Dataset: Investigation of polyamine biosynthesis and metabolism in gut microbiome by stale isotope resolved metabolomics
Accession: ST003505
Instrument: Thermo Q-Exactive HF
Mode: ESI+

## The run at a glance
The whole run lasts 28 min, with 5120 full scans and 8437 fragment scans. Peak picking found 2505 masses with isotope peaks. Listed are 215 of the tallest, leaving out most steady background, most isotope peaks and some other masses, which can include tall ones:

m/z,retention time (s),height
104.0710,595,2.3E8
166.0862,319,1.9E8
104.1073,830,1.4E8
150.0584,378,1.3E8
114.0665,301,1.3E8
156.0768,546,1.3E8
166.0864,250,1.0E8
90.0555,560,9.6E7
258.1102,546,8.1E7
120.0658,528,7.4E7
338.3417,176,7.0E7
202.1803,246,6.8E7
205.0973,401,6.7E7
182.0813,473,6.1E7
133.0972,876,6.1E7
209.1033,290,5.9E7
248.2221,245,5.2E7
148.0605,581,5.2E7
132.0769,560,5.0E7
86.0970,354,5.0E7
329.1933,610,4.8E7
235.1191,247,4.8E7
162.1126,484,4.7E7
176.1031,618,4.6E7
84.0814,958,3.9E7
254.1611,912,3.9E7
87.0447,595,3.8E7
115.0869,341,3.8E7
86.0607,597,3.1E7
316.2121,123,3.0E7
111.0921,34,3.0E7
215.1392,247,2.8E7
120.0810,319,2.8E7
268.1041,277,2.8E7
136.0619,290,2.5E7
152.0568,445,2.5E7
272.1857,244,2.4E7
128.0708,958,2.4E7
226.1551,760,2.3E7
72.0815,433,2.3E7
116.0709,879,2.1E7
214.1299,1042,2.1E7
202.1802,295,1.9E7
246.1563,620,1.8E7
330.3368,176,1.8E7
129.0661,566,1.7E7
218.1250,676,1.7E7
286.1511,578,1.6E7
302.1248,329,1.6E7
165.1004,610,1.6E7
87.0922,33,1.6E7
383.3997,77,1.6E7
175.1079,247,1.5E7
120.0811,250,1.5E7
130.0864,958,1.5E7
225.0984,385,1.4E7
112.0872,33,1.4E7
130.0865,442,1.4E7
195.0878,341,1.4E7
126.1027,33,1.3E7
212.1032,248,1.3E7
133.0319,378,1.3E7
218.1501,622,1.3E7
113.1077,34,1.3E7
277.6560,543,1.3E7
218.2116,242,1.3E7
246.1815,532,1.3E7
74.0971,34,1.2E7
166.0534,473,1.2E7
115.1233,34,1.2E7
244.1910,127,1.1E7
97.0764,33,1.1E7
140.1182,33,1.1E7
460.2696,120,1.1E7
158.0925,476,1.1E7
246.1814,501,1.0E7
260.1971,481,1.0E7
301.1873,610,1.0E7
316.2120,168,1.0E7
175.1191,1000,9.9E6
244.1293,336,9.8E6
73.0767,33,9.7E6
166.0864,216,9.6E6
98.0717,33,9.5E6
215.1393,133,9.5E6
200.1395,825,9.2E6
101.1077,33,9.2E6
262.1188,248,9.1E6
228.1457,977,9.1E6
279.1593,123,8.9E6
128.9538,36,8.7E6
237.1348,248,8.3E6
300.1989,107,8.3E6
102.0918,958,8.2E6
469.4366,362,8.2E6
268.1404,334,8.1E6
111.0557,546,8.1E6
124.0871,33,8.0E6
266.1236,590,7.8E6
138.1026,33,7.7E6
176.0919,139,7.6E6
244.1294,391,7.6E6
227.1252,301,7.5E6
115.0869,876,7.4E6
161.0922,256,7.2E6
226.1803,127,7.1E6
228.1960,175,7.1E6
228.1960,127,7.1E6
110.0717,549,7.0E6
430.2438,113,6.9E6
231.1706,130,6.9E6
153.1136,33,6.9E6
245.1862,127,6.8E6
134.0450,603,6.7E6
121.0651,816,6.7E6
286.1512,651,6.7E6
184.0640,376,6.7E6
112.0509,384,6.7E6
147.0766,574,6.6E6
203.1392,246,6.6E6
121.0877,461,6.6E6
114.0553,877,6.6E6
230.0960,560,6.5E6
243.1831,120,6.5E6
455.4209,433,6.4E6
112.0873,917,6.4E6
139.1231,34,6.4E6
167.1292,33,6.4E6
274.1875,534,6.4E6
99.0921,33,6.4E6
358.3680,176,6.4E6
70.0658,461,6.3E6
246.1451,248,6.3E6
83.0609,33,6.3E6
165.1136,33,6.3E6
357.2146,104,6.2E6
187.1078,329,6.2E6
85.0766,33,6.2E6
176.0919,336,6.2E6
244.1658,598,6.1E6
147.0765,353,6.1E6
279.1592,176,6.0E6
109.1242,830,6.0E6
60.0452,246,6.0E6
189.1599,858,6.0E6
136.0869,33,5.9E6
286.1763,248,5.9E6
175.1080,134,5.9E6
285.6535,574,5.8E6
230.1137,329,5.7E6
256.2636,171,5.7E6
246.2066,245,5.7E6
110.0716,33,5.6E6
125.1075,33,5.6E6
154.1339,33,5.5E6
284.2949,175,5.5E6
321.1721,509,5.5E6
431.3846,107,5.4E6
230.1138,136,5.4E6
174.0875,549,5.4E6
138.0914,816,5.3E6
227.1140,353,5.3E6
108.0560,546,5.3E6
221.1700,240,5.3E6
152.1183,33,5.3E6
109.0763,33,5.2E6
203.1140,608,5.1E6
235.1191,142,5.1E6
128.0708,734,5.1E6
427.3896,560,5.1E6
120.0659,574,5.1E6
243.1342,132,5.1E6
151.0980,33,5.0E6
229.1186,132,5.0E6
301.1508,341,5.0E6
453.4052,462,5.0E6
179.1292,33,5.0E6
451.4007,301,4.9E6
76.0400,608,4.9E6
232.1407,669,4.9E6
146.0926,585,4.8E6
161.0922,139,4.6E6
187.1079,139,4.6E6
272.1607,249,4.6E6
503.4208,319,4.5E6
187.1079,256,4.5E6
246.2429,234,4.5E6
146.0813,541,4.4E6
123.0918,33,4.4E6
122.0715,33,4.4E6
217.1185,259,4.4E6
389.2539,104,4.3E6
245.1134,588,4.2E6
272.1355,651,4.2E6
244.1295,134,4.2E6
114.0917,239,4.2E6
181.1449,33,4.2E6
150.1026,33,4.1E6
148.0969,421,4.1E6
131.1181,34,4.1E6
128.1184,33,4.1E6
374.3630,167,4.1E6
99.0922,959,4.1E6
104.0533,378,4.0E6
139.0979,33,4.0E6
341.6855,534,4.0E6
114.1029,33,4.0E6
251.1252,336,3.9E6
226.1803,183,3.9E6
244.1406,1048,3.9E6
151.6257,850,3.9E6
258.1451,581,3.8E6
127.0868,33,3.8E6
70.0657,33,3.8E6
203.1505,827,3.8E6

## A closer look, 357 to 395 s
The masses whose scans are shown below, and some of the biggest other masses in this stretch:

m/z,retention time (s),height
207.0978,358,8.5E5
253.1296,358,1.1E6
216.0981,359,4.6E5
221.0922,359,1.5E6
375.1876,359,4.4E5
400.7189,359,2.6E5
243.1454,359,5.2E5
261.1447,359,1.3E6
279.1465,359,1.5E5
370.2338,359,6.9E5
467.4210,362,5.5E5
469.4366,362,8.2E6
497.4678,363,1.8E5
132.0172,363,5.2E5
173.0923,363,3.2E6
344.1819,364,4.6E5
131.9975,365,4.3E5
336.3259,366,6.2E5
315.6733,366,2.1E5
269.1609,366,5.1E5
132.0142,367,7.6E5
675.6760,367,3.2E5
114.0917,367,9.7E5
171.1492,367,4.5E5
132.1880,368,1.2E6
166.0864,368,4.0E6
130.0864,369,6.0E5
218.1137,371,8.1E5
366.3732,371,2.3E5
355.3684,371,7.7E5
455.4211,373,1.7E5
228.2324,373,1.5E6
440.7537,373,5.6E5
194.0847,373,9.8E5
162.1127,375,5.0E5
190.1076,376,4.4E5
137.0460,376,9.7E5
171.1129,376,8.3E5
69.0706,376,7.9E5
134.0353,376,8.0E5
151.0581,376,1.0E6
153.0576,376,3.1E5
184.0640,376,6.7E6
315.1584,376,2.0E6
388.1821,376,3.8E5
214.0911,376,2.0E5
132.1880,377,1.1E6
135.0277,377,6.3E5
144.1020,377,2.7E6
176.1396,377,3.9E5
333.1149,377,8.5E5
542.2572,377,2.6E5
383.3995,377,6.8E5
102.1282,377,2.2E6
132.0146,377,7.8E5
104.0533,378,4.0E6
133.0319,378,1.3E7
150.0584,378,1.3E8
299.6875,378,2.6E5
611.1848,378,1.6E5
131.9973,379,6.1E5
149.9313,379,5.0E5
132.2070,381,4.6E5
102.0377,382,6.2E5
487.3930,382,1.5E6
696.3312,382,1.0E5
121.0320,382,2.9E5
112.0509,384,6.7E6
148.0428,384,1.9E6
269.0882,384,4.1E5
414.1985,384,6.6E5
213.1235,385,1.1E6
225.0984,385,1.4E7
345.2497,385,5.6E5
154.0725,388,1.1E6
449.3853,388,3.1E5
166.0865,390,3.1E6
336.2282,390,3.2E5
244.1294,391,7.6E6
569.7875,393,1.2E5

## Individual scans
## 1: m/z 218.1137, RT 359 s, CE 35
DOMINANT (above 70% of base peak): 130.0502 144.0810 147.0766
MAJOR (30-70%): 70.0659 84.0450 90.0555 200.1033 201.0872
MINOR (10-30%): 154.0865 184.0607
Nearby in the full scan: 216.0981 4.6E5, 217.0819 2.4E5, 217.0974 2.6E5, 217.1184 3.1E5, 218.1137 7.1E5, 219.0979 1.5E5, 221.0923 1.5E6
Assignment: Ion C8H16N3O4+, likely [M+H]+ of C8H15N3O4; structure open.
Peak formulas, by exact mass: m/z 70.0659 C4H8N+; m/z 84.0450 C4H6NO+; m/z 90.0555 C3H8NO2+; m/z 130.0502 C5H8NO3+; m/z 147.0766 C5H11N2O3+; m/z 200.1033 C8H14N3O3+; m/z 201.0872 C8H13N2O4+

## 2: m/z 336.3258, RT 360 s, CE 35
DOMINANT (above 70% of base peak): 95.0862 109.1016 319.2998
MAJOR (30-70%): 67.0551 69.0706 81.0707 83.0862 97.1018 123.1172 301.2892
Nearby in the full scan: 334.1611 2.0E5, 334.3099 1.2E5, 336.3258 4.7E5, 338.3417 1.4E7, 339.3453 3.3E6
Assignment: A weak lead: FA 22:2 amide, C22H41NO, [M+H]+.
Peak formulas, by exact mass: m/z 67.0551 C5H7+; m/z 69.0706 C5H9+; m/z 81.0707 C6H9+; m/z 83.0862 C6H11+; m/z 95.0862 C7H11+; m/z 97.1018 C7H13+; m/z 109.1016 C8H13+; m/z 123.1172 C9H15+; m/z 301.2892 C22H37+; m/z 319.2998 C22H39O+

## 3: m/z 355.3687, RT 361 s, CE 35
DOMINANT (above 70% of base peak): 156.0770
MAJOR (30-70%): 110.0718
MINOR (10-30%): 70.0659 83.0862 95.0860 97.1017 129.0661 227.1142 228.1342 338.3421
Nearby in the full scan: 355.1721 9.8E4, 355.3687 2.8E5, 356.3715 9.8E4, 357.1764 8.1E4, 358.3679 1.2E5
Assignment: Ion formula probably C22H47N2O+. This scan alone may not settle the call.

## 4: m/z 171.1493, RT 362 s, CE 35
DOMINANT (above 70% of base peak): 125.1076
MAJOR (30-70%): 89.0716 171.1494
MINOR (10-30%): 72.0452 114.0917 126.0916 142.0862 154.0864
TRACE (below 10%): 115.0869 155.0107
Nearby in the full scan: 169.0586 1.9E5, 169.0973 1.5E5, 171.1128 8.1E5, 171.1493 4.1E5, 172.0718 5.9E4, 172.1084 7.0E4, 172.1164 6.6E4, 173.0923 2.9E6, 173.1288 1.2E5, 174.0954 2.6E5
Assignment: Ion C9H19N2O+, likely [M+H]+ of C9H18N2O; structure open. The spectrum may be mixed.
Peak formulas, by exact mass: m/z 72.0452 C3H6NO+; m/z 89.0716 C3H9N2O+; m/z 114.0917 C6H12NO+; m/z 115.0869 C5H11N2O+; m/z 125.1076 C7H13N2+; m/z 126.0916 C7H12NO+; m/z 171.1494 C9H19N2O+ (precursor)

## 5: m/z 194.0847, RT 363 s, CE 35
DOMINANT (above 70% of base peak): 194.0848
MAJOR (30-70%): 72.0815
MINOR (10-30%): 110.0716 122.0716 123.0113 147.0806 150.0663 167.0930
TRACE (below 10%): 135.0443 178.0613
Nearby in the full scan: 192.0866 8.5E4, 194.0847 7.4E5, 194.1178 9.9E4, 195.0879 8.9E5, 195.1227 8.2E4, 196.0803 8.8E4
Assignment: Low-mass fragments fit 72.0815 C4H10N+. Formula: undetermined. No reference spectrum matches.

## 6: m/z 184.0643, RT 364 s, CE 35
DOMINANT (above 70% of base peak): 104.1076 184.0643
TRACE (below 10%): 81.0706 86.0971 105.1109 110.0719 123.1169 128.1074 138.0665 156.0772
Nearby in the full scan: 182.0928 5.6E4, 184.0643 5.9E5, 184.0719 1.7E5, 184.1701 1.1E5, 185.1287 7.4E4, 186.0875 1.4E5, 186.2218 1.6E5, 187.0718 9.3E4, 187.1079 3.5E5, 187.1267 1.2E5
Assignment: Ion formula probably C5H14NO4S+. The call may need more than this one scan.
Peak formulas, by exact mass: m/z 86.0971 C5H12N+; m/z 104.1076 C5H14NO+; m/z 184.0643 C5H14NO4S+ (precursor)
Ranked candidates for C5H13NO4S [M+H]+: choline sulfate, C[N+](C)(C)CCOS(=O)(=O)[O-] (44%); CCCNCCOS(=O)(=O)O (in silico) (4%); other (52%)

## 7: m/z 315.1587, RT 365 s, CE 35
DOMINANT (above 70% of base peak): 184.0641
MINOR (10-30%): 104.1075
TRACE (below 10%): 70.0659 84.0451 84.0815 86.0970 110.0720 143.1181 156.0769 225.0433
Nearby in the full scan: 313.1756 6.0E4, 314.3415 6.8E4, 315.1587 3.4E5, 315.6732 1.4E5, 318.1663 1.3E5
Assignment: Low-mass fragments fit 143.1181 C7H15N2O+, 104.1075 C5H14NO+, 86.0970 C5H12N+, 70.0659 C4H8N+. Formula: undetermined. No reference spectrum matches.

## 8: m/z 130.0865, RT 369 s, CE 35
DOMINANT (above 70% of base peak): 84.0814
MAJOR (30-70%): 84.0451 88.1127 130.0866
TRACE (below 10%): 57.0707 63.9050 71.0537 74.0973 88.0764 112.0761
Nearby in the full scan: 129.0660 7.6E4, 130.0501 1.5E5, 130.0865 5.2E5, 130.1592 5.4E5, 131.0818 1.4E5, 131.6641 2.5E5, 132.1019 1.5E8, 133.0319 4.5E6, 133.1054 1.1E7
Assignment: Ion C6H12NO2+, likely [M+H]+ of C6H11NO2; structure open. The spectrum may be mixed.
Peak formulas, by exact mass: m/z 57.0707 C4H9+; m/z 74.0973 C4H12N+; m/z 84.0451 C4H6NO+; m/z 84.0814 C5H10N+; m/z 88.0764 C4H10NO+; m/z 112.0761 C6H10NO+; m/z 130.0866 C6H12NO2+ (precursor)

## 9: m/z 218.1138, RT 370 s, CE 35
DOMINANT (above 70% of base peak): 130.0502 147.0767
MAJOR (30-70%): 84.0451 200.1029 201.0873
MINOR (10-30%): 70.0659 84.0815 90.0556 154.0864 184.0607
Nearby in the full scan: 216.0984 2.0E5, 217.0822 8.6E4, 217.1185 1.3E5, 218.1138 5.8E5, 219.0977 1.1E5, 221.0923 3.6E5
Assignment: [M+H]+ of C8H15N3O4; a weak lead is Alanyl-l-glutamine, CC(N)C(=O)NC(CCC(N)=O)C(=O)O or something close to it.
Peak formulas, by exact mass: m/z 70.0659 C4H8N+; m/z 84.0451 C4H6NO+; m/z 84.0815 C5H10N+; m/z 90.0556 C3H8NO2+; m/z 130.0502 C5H8NO3+; m/z 147.0767 C5H11N2O3+; m/z 200.1029 C8H14N3O3+; m/z 201.0873 C8H13N2O4+

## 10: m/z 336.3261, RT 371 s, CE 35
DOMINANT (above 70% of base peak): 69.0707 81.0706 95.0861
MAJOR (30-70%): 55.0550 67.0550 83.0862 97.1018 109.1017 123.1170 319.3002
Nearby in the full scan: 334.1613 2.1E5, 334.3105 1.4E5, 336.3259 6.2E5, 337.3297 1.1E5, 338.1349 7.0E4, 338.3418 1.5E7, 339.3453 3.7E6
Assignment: A weak lead: FA 22:2 amide, C22H41NO, [M+H]+.
Peak formulas, by exact mass: m/z 55.0550 C4H7+; m/z 67.0550 C5H7+; m/z 69.0707 C5H9+; m/z 81.0706 C6H9+; m/z 83.0862 C6H11+; m/z 95.0861 C7H11+; m/z 97.1018 C7H13+; m/z 109.1017 C8H13+; m/z 123.1170 C9H15+; m/z 319.3002 C22H39O+

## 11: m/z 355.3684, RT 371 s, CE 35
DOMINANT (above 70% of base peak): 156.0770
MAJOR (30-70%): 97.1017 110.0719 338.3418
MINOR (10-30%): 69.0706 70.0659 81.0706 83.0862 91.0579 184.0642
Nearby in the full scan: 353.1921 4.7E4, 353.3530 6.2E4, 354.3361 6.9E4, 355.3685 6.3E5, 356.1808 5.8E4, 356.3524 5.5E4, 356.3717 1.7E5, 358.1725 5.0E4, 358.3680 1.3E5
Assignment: Ion formula probably C22H47N2O+. This scan alone may not settle the call.

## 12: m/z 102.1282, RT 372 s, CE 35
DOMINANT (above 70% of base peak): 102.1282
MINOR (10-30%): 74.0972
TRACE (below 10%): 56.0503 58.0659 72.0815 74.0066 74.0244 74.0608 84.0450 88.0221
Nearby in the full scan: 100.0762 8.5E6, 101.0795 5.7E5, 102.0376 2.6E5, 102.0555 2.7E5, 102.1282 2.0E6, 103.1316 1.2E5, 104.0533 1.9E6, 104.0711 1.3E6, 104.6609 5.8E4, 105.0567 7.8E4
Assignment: [M+H]+ of C6H15N, probably Triethylamine, CCN(CC)CC.
Peak formulas, by exact mass: m/z 58.0659 C3H8N+; m/z 72.0815 C4H10N+; m/z 74.0972 C4H12N+; m/z 102.1282 C6H16N+ (precursor)
Ranked candidates for C6H15N [M+H]+: Triethylamine, CCN(CC)CC (75%); other (25%)

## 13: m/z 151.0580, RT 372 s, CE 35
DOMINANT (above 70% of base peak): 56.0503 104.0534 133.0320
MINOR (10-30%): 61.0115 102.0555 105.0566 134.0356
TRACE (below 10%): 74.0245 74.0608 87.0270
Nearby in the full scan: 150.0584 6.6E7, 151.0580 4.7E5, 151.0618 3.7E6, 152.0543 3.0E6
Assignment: Low-mass fragments fit 74.0608 C3H8NO+. Formula: undetermined. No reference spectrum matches. The spectrum may be mixed.

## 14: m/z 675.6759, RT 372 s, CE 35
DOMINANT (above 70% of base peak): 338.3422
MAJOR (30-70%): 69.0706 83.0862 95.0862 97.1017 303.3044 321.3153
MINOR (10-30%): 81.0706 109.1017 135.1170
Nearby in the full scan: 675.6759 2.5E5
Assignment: Ion formula probably C44H87N2O2+.
Peak formulas, by exact mass: m/z 69.0706 C5H9+; m/z 81.0706 C6H9+; m/z 83.0862 C6H11+; m/z 95.0862 C7H11+; m/z 97.1017 C7H13+; m/z 109.1017 C8H13+; m/z 135.1170 C10H15+; m/z 338.3422 C22H44NO+

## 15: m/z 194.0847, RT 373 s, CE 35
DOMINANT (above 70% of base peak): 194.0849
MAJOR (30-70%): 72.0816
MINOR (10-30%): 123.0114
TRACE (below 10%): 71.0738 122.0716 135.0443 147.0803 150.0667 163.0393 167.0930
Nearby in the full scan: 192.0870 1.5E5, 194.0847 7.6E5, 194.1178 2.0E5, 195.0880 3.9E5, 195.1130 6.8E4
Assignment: Low-mass fragments fit 72.0816 C4H10N+. Formula: undetermined. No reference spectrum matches.

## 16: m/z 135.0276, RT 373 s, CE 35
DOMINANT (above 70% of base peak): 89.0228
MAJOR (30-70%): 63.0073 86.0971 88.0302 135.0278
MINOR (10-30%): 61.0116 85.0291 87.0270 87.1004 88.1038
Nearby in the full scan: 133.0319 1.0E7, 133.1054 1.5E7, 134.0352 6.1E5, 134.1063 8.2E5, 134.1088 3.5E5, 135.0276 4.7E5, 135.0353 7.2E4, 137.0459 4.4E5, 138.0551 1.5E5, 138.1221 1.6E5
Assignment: Mass differences fit CH2O2 to 89.0228. Low-mass fragments fit 85.0291 C4H5O2+. Formula: undetermined. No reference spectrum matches.

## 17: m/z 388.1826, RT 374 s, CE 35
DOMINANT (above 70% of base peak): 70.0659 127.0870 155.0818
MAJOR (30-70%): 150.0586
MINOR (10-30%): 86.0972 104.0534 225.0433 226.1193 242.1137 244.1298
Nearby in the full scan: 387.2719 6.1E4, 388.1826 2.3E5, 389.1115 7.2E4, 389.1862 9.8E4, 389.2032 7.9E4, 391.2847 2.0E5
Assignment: Low-mass fragments fit 155.0818 C7H11N2O2+, 127.0870 C6H11N2O+, 86.0972 C5H12N+, 70.0659 C4H8N+. Formula: undetermined. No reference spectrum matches.

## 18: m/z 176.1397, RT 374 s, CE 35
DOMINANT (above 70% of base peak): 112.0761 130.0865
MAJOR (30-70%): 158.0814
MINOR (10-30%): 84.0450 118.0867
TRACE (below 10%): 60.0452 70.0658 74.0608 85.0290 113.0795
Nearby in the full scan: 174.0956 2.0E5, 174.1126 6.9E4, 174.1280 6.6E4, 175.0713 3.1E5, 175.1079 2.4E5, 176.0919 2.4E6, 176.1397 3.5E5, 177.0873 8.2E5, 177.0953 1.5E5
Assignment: Ion formula probably C7H18N3O2+. The spectrum may be mixed.
Peak formulas, by exact mass: m/z 60.0452 C2H6NO+; m/z 70.0658 C4H8N+; m/z 74.0608 C3H8NO+; m/z 84.0450 C4H6NO+; m/z 85.0290 C4H5O2+; m/z 112.0761 C6H10NO+; m/z 118.0867 C5H12NO2+; m/z 130.0865 C6H12NO2+

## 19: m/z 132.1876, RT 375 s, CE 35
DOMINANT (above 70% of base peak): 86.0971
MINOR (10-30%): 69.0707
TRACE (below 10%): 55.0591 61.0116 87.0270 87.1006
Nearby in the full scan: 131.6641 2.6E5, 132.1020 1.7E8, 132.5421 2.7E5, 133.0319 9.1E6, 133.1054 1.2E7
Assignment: Formula: undetermined. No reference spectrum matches. The spectrum may be mixed.

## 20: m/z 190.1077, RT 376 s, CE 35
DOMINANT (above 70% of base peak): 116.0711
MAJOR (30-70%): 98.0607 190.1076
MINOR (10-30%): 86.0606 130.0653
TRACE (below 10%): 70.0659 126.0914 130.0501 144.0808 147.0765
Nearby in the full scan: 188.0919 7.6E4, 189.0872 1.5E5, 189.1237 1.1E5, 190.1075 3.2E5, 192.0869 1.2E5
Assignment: Composition C8H16NO4+; not identified further.
Peak formulas, by exact mass: m/z 70.0659 C4H8N+; m/z 86.0606 C4H8NO+; m/z 98.0607 C5H8NO+; m/z 116.0711 C5H10NO2+; m/z 126.0914 C7H12NO+; m/z 130.0501 C5H8NO3+; m/z 190.1076 C8H16NO4+ (precursor)

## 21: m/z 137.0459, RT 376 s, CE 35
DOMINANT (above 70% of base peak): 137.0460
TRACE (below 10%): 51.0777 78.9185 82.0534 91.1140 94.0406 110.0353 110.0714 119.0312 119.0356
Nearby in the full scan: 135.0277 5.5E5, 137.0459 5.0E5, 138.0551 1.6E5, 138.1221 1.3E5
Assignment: Tentatively Hypoxanthine, Oc1ncnc2nc[nH]c12 (C5H4N4O, [M+H]+).
Peak formulas, by exact mass: m/z 94.0406 C4H4N3+; m/z 110.0353 C4H4N3O+; m/z 119.0356 C5H3N4+; m/z 137.0460 C5H5N4O+ (precursor)
Ranked candidates for C5H4N4O [M+H]+: Hypoxanthine, Oc1ncnc2nc[nH]c12 (53%); Allopurinol, Oc1ncnc2n[nH]cc12 (11%); other (36%)

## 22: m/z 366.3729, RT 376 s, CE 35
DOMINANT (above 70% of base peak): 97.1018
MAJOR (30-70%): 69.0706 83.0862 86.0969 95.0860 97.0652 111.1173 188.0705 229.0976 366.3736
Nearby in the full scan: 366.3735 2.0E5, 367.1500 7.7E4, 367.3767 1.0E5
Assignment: Ion formula probably C24H48NO+.
Peak formulas, by exact mass: m/z 69.0706 C5H9+; m/z 83.0862 C6H11+; m/z 86.0969 C5H12N+; m/z 95.0860 C7H11+; m/z 97.0652 C6H9O+; m/z 97.1018 C7H13+; m/z 111.1173 C8H15+; m/z 366.3736 C24H48NO+ (precursor)

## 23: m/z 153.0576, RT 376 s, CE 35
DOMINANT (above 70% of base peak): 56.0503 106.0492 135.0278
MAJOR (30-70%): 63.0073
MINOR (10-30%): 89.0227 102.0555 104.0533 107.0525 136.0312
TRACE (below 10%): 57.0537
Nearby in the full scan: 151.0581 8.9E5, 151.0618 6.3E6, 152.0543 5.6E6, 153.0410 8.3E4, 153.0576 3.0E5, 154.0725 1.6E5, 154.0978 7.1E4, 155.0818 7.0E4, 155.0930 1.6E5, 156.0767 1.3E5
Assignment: Formula: undetermined. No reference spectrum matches.

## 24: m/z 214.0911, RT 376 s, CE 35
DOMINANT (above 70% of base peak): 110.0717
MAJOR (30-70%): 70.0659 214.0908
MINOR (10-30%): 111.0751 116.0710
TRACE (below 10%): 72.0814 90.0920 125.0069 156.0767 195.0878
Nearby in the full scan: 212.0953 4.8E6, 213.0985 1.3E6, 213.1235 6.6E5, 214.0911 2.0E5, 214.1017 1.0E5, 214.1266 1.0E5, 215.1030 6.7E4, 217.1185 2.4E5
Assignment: Low-mass fragments fit 116.0710 C5H10NO2+, 90.0920 C4H12NO+, 72.0814 C4H10N+, 70.0659 C4H8N+. Formula: undetermined. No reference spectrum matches.

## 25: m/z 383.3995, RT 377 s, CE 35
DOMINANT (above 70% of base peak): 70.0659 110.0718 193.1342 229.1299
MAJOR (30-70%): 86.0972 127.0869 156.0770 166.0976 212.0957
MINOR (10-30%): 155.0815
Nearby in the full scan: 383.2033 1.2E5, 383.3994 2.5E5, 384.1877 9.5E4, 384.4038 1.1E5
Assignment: Ion formula probably C24H51N2O+. Another ion of the same compound would help confirm this.

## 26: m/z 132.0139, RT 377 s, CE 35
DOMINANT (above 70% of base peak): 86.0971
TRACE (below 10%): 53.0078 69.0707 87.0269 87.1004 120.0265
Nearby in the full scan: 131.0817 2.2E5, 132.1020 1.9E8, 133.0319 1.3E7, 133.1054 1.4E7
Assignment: Formula: undetermined. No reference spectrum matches. The spectrum may be mixed.

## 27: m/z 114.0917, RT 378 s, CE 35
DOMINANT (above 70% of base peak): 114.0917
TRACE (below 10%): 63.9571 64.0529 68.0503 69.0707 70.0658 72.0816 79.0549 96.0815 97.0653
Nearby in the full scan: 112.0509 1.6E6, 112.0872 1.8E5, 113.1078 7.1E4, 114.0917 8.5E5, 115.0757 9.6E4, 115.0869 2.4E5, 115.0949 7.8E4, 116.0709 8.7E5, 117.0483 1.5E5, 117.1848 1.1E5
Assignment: Composition C6H12NO+; not identified further.
Peak formulas, by exact mass: m/z 68.0503 C4H6N+; m/z 69.0707 C5H9+; m/z 70.0658 C4H8N+; m/z 72.0816 C4H10N+; m/z 79.0549 C6H7+; m/z 96.0815 C6H10N+; m/z 97.0653 C6H9O+; m/z 114.0917 C6H12NO+ (precursor)

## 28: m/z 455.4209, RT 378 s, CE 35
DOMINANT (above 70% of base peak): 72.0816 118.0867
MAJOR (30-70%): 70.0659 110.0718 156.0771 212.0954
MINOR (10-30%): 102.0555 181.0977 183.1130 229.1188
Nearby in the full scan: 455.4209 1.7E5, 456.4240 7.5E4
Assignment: Low-mass fragments fit 156.0771 C6H10N3O2+, 118.0867 C5H12NO2+, 110.0718 C5H8N3+, 102.0555 C4H8NO2+, 72.0816 C4H10N+, 70.0659 C4H8N+. Formula: undetermined. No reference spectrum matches.

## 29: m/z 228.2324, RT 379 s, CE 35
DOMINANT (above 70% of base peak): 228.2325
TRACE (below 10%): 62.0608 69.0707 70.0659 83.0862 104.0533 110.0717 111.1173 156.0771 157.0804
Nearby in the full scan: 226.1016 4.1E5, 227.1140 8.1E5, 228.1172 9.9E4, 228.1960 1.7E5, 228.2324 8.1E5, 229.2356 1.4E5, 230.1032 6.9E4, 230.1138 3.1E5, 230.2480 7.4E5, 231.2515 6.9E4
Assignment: Ion C14H30NO+, likely [M+H]+ of C14H29NO; structure open.
Peak formulas, by exact mass: m/z 62.0608 C2H8NO+; m/z 69.0707 C5H9+; m/z 70.0659 C4H8N+; m/z 83.0862 C6H11+; m/z 111.1173 C8H15+; m/z 228.2325 C14H30NO+ (precursor)
Ranked candidates for C14H29NO [M+H]+: 2-(dodec-1-enylamino)ethanol, CCCCCCCCCCC=CNCCO (11%); 2-(cyclododecylamino)ethanol, OCCNC1CCCCCCCCCCC1 (8%); other (81%)

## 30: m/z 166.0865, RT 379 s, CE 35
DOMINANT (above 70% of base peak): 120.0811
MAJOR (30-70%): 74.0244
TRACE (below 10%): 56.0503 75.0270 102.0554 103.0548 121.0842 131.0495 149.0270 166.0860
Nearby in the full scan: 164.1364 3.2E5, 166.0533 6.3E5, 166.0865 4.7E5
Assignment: [M+H]+ of C9H11NO2, probably Phenylalanine, NC(Cc1ccccc1)C(=O)O. Class: Carboxylic acids and derivatives. This scan alone may not settle the call. The spectrum may be mixed.
Peak formulas, by exact mass: m/z 56.0503 C3H6N+; m/z 74.0244 C2H4NO2+; m/z 102.0554 C4H8NO2+; m/z 120.0811 C8H10N+ phenylalanine immonium; m/z 166.0860 C9H12NO2+ (precursor)
Ranked candidates for C9H11NO2 [M+H]+: Phenylalanine, NC(Cc1ccccc1)C(=O)O (85%); other (15%)

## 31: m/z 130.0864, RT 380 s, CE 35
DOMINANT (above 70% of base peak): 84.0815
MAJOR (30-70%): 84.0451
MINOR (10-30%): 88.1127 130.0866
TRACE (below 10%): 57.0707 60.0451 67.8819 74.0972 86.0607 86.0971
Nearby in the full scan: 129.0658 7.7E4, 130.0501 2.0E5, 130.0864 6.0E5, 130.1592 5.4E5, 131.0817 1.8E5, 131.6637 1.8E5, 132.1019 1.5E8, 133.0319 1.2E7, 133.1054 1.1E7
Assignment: Ion C6H12NO2+, likely [M+H]+ of C6H11NO2; structure open. The spectrum may be mixed.
Peak formulas, by exact mass: m/z 57.0707 C4H9+; m/z 74.0972 C4H12N+; m/z 84.0451 C4H6NO+; m/z 84.0815 C5H10N+; m/z 130.0866 C6H12NO2+ (precursor)

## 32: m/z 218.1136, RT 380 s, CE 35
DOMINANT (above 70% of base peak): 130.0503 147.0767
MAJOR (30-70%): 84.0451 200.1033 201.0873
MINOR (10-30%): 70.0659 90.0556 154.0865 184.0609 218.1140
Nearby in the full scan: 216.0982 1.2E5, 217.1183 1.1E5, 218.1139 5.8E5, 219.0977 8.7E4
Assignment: [M+H]+ of C8H15N3O4; a weak lead is Alanyl-l-glutamine, CC(N)C(=O)NC(CCC(N)=O)C(=O)O or something close to it.
Peak formulas, by exact mass: m/z 70.0659 C4H8N+; m/z 84.0451 C4H6NO+; m/z 90.0556 C3H8NO2+; m/z 130.0503 C5H8NO3+; m/z 147.0767 C5H11N2O3+; m/z 200.1033 C8H14N3O3+; m/z 201.0873 C8H13N2O4+; m/z 218.1140 C8H16N3O4+ (precursor)

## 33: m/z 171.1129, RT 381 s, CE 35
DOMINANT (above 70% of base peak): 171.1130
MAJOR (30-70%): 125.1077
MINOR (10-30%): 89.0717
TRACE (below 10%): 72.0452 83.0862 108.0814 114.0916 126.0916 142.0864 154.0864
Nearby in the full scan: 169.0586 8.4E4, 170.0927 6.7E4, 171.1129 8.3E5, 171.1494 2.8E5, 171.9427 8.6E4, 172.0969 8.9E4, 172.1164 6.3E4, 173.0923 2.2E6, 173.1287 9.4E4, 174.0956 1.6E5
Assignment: Composition C8H15N2O2+; not identified further.
Peak formulas, by exact mass: m/z 72.0452 C3H6NO+; m/z 83.0862 C6H11+; m/z 89.0717 C3H9N2O+; m/z 108.0814 C7H10N+; m/z 114.0916 C6H12NO+; m/z 125.1077 C7H13N2+; m/z 126.0916 C7H12NO+; m/z 142.0864 C7H12NO2+; m/z 154.0864 C8H12NO2+; m/z 171.1130 C8H15N2O2+ (precursor)

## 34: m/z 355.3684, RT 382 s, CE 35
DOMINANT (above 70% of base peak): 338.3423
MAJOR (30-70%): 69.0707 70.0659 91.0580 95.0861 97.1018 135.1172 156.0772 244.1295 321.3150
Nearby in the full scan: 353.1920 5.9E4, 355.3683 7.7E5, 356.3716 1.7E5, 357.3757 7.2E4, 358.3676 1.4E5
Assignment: Composition C22H47N2O+; not identified further.
Peak formulas, by exact mass: m/z 69.0707 C5H9+; m/z 70.0659 C4H8N+; m/z 95.0861 C7H11+; m/z 97.1018 C7H13+; m/z 135.1172 C10H15+; m/z 338.3423 C22H44NO+

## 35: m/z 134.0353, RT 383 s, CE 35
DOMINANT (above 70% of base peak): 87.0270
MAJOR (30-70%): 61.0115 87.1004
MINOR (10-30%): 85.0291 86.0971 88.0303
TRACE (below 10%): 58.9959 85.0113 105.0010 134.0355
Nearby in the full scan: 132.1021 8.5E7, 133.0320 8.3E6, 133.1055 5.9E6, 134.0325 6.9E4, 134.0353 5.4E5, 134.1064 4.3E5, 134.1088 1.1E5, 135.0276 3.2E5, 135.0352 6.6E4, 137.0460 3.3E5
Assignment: Low-mass fragments fit 85.0291 C4H5O2+. Formula: undetermined. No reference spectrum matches. The spectrum may be mixed.

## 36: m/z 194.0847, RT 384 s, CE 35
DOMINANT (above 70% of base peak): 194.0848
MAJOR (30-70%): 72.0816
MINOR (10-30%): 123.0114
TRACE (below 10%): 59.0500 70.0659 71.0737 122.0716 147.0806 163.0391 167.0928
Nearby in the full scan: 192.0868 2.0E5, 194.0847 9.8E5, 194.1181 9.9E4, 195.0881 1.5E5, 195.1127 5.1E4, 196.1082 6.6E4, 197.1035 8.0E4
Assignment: Ion formula probably C7H16NO3S+.
Peak formulas, by exact mass: m/z 59.0500 C3H7O+; m/z 70.0659 C4H8N+; m/z 72.0816 C4H10N+; m/z 123.0114 C3H7O3S+; m/z 194.0848 C7H16NO3S+ (precursor)
Ranked candidates: C=C[N+](C)(C)CCCS(=O)(=O)O as [M]+ (in silico) (14%); 3-[2-hydroxypropyl(methyl)amino]propane-1-sulfonic acid, CC(O)CN(C)CCCS(=O)(=O)O as [M+H-H2O]+ (4%); other (82%)

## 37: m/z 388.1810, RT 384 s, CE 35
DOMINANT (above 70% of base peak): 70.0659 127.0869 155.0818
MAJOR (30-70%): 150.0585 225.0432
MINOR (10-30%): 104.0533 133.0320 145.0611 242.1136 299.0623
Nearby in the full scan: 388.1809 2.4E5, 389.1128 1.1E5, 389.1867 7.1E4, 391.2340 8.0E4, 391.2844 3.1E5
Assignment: Ion C15H26N5O7+, likely [M+H]+ of C15H25N5O7; structure open.
Peak formulas, by exact mass: m/z 70.0659 C4H8N+; m/z 127.0869 C6H11N2O+; m/z 145.0611 C5H9N2O3+; m/z 155.0818 C7H11N2O2+; m/z 225.0432 C13H7NO3+•; m/z 242.1136 C10H16N3O4+

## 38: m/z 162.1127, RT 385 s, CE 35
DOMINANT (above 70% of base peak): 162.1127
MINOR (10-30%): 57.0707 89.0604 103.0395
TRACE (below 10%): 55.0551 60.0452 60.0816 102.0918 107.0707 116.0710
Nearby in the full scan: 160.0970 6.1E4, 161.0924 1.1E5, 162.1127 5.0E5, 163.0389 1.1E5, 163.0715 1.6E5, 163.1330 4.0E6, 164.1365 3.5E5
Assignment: Composition C7H16NO3+; not identified further.
Peak formulas, by exact mass: m/z 55.0551 C4H7+; m/z 57.0707 C4H9+; m/z 60.0452 C2H6NO+; m/z 60.0816 C3H10N+; m/z 89.0604 C4H9O2+; m/z 102.0918 C5H12NO+; m/z 103.0395 C4H7O3+; m/z 107.0707 C4H11O3+; m/z 116.0710 C5H10NO2+; m/z 162.1127 C7H16NO3+ (precursor)

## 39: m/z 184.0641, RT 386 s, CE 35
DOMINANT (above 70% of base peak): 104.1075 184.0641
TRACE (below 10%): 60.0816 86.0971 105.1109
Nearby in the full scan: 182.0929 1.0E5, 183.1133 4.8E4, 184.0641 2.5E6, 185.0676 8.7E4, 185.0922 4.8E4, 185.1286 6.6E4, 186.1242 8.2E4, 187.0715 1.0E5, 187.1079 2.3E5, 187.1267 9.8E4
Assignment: [M+H]+ of C5H13NO4S, probably choline sulfate, C[N+](C)(C)CCOS(=O)(=O)[O-]. Class: Organic sulfuric acids and derivatives.
Peak formulas, by exact mass: m/z 104.1075 C5H14NO+ choline; m/z 184.0641 C5H14NO4S+ (precursor)
Ranked candidates for C5H13NO4S [M+H]+: choline sulfate, C[N+](C)(C)CCOS(=O)(=O)[O-] (82%); other (18%)

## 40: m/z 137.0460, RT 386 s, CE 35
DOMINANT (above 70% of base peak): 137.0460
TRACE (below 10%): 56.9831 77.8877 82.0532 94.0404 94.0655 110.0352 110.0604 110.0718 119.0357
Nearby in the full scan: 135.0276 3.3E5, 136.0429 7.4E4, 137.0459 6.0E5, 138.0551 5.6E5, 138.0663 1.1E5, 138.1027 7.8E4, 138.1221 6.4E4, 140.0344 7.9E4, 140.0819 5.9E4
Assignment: Composition C5H5N4O+; not identified further. May be an in-source fragment.

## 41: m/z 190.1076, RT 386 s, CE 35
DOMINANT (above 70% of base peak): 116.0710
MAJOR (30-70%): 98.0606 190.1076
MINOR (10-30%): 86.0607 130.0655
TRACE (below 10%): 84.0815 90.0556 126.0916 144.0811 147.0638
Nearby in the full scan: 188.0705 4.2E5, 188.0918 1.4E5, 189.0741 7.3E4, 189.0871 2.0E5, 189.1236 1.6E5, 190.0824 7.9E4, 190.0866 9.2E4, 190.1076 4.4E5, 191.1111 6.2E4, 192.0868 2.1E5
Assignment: Composition C8H16NO4+; not identified further.
Peak formulas, by exact mass: m/z 84.0815 C5H10N+; m/z 86.0607 C4H8NO+; m/z 90.0556 C3H8NO2+; m/z 98.0606 C5H8NO+; m/z 116.0710 C5H10NO2+; m/z 126.0916 C7H12NO+; m/z 190.1076 C8H16NO4+ (precursor)

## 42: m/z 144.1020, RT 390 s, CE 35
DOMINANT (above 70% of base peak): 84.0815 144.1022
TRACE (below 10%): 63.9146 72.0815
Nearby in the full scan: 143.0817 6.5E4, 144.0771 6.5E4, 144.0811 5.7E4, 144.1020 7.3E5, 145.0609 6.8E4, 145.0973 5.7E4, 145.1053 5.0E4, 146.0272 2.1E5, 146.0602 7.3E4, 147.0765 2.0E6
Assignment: Composition C7H14NO2+; not identified further.
Peak formulas, by exact mass: m/z 72.0815 C4H10N+; m/z 84.0815 C5H10N+; m/z 144.1022 C7H14NO2+ (precursor)

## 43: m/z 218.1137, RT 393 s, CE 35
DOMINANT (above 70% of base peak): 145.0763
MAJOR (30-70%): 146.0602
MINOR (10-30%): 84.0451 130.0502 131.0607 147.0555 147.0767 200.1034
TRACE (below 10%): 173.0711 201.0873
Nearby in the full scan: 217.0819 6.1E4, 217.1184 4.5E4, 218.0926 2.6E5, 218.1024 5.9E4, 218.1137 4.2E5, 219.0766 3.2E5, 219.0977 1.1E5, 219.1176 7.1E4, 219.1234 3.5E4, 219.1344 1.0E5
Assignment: Ion formula probably C8H16N3O4+. Some main peaks are unassigned, so the spectrum may be mixed.

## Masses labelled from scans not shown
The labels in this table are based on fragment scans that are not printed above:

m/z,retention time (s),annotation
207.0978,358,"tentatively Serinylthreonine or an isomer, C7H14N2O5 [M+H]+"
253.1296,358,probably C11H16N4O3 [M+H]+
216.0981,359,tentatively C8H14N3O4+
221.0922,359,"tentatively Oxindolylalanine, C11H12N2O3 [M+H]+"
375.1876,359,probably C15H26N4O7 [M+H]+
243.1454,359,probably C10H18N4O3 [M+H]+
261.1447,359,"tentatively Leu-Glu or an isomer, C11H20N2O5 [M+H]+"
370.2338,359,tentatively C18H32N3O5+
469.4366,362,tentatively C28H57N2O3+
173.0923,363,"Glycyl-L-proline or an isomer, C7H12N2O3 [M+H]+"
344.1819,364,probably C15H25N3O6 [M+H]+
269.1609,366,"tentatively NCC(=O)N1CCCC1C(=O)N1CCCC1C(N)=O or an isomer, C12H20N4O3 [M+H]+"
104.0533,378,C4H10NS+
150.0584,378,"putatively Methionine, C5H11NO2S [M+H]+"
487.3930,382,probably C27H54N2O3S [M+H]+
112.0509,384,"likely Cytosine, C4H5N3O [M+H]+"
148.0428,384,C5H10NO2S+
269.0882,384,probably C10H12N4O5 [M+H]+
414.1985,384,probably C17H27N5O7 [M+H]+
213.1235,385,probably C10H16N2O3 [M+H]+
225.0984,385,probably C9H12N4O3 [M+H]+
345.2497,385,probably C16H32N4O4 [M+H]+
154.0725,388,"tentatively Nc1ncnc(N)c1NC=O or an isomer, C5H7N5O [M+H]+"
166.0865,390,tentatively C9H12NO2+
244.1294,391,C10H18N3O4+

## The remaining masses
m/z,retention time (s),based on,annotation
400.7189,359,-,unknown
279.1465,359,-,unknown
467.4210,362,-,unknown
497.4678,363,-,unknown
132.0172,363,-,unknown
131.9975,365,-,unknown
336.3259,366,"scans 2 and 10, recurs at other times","tentatively FA 22:2 amide, C22H41NO [M+H]+, usually a lab contaminant (perhaps background, or a peak's tail)"
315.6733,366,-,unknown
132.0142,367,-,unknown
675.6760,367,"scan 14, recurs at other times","tentatively C44H87N2O2+ (perhaps background, or a peak's tail)"
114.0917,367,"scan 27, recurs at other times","C6H12NO+ (perhaps background, or a peak's tail)"
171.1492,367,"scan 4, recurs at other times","probably C9H18N2O [M+H]+ (the spectrum may be mixed) (perhaps background, or a peak's tail)"
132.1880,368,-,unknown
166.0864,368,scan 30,"likely Phenylalanine, C9H11NO2 [M+H]+ (the spectrum may be mixed)"
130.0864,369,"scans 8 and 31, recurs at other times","probably C6H11NO2 [M+H]+ (the spectrum may be mixed) (perhaps background, or a peak's tail)"
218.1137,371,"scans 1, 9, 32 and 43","tentatively Alanyl-l-glutamine or an isomer, C8H15N3O4 [M+H]+"
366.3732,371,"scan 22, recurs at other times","tentatively C24H48NO+ (perhaps background, or a peak's tail)"
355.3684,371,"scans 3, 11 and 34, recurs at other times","tentatively C22H47N2O+ (perhaps background, or a peak's tail)"
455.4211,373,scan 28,unknown
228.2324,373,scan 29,probably C14H29NO [M+H]+
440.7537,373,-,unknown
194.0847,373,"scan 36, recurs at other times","tentatively C7H16NO3S+ (perhaps background, or a peak's tail)"
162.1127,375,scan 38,C7H16NO3+
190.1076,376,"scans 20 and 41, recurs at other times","C8H16NO4+ (perhaps background, or a peak's tail)"
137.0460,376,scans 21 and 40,"tentatively Hypoxanthine, C5H4N4O [M+H]+"
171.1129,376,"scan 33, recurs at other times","C8H15N2O2+ (perhaps background, or a peak's tail)"
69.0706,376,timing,probably an in-source fragment of the molecule that gives 228.2324 (C14H29NO)
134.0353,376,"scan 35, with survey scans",probably an isotope peak of 133.0319
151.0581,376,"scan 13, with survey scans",probably an isotope peak of 150.0584
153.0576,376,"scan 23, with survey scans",probably an isotope peak of 150.0584
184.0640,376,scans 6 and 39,"likely choline sulfate, C5H13NO4S [M+H]+"
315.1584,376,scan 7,unknown
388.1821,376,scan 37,probably C15H25N5O7 [M+H]+
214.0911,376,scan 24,unknown
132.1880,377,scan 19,unknown
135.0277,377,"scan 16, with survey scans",probably an isotope peak of 133.0319
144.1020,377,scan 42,C7H14NO2+
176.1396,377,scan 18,tentatively C7H18N3O2+ (the spectrum may be mixed)
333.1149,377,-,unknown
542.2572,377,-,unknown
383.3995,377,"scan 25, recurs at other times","tentatively C24H51N2O+ (perhaps background, or a peak's tail)"
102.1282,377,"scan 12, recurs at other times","likely Triethylamine, C6H15N [M+H]+, usually a lab contaminant (perhaps background, or a peak's tail)"
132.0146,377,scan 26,unknown
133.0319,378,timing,probably [M+H-NH3]+ of the molecule that gives 150.0584 (putatively Methionine)
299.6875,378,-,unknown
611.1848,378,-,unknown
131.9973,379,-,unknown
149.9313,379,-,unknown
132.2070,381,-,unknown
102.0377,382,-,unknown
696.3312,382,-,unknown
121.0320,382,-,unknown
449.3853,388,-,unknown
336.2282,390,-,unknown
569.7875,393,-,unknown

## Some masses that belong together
- At 373 s, 2 masses probably come from one molecule, C14H29NO: 228.2324 [M+H]+ and 69.0706 fragment.
- At 378 s, 2 masses probably come from one molecule, putatively Methionine (C5H11NO2S): 150.0584 [M+H]+ and 133.0319 [M+H-NH3]+.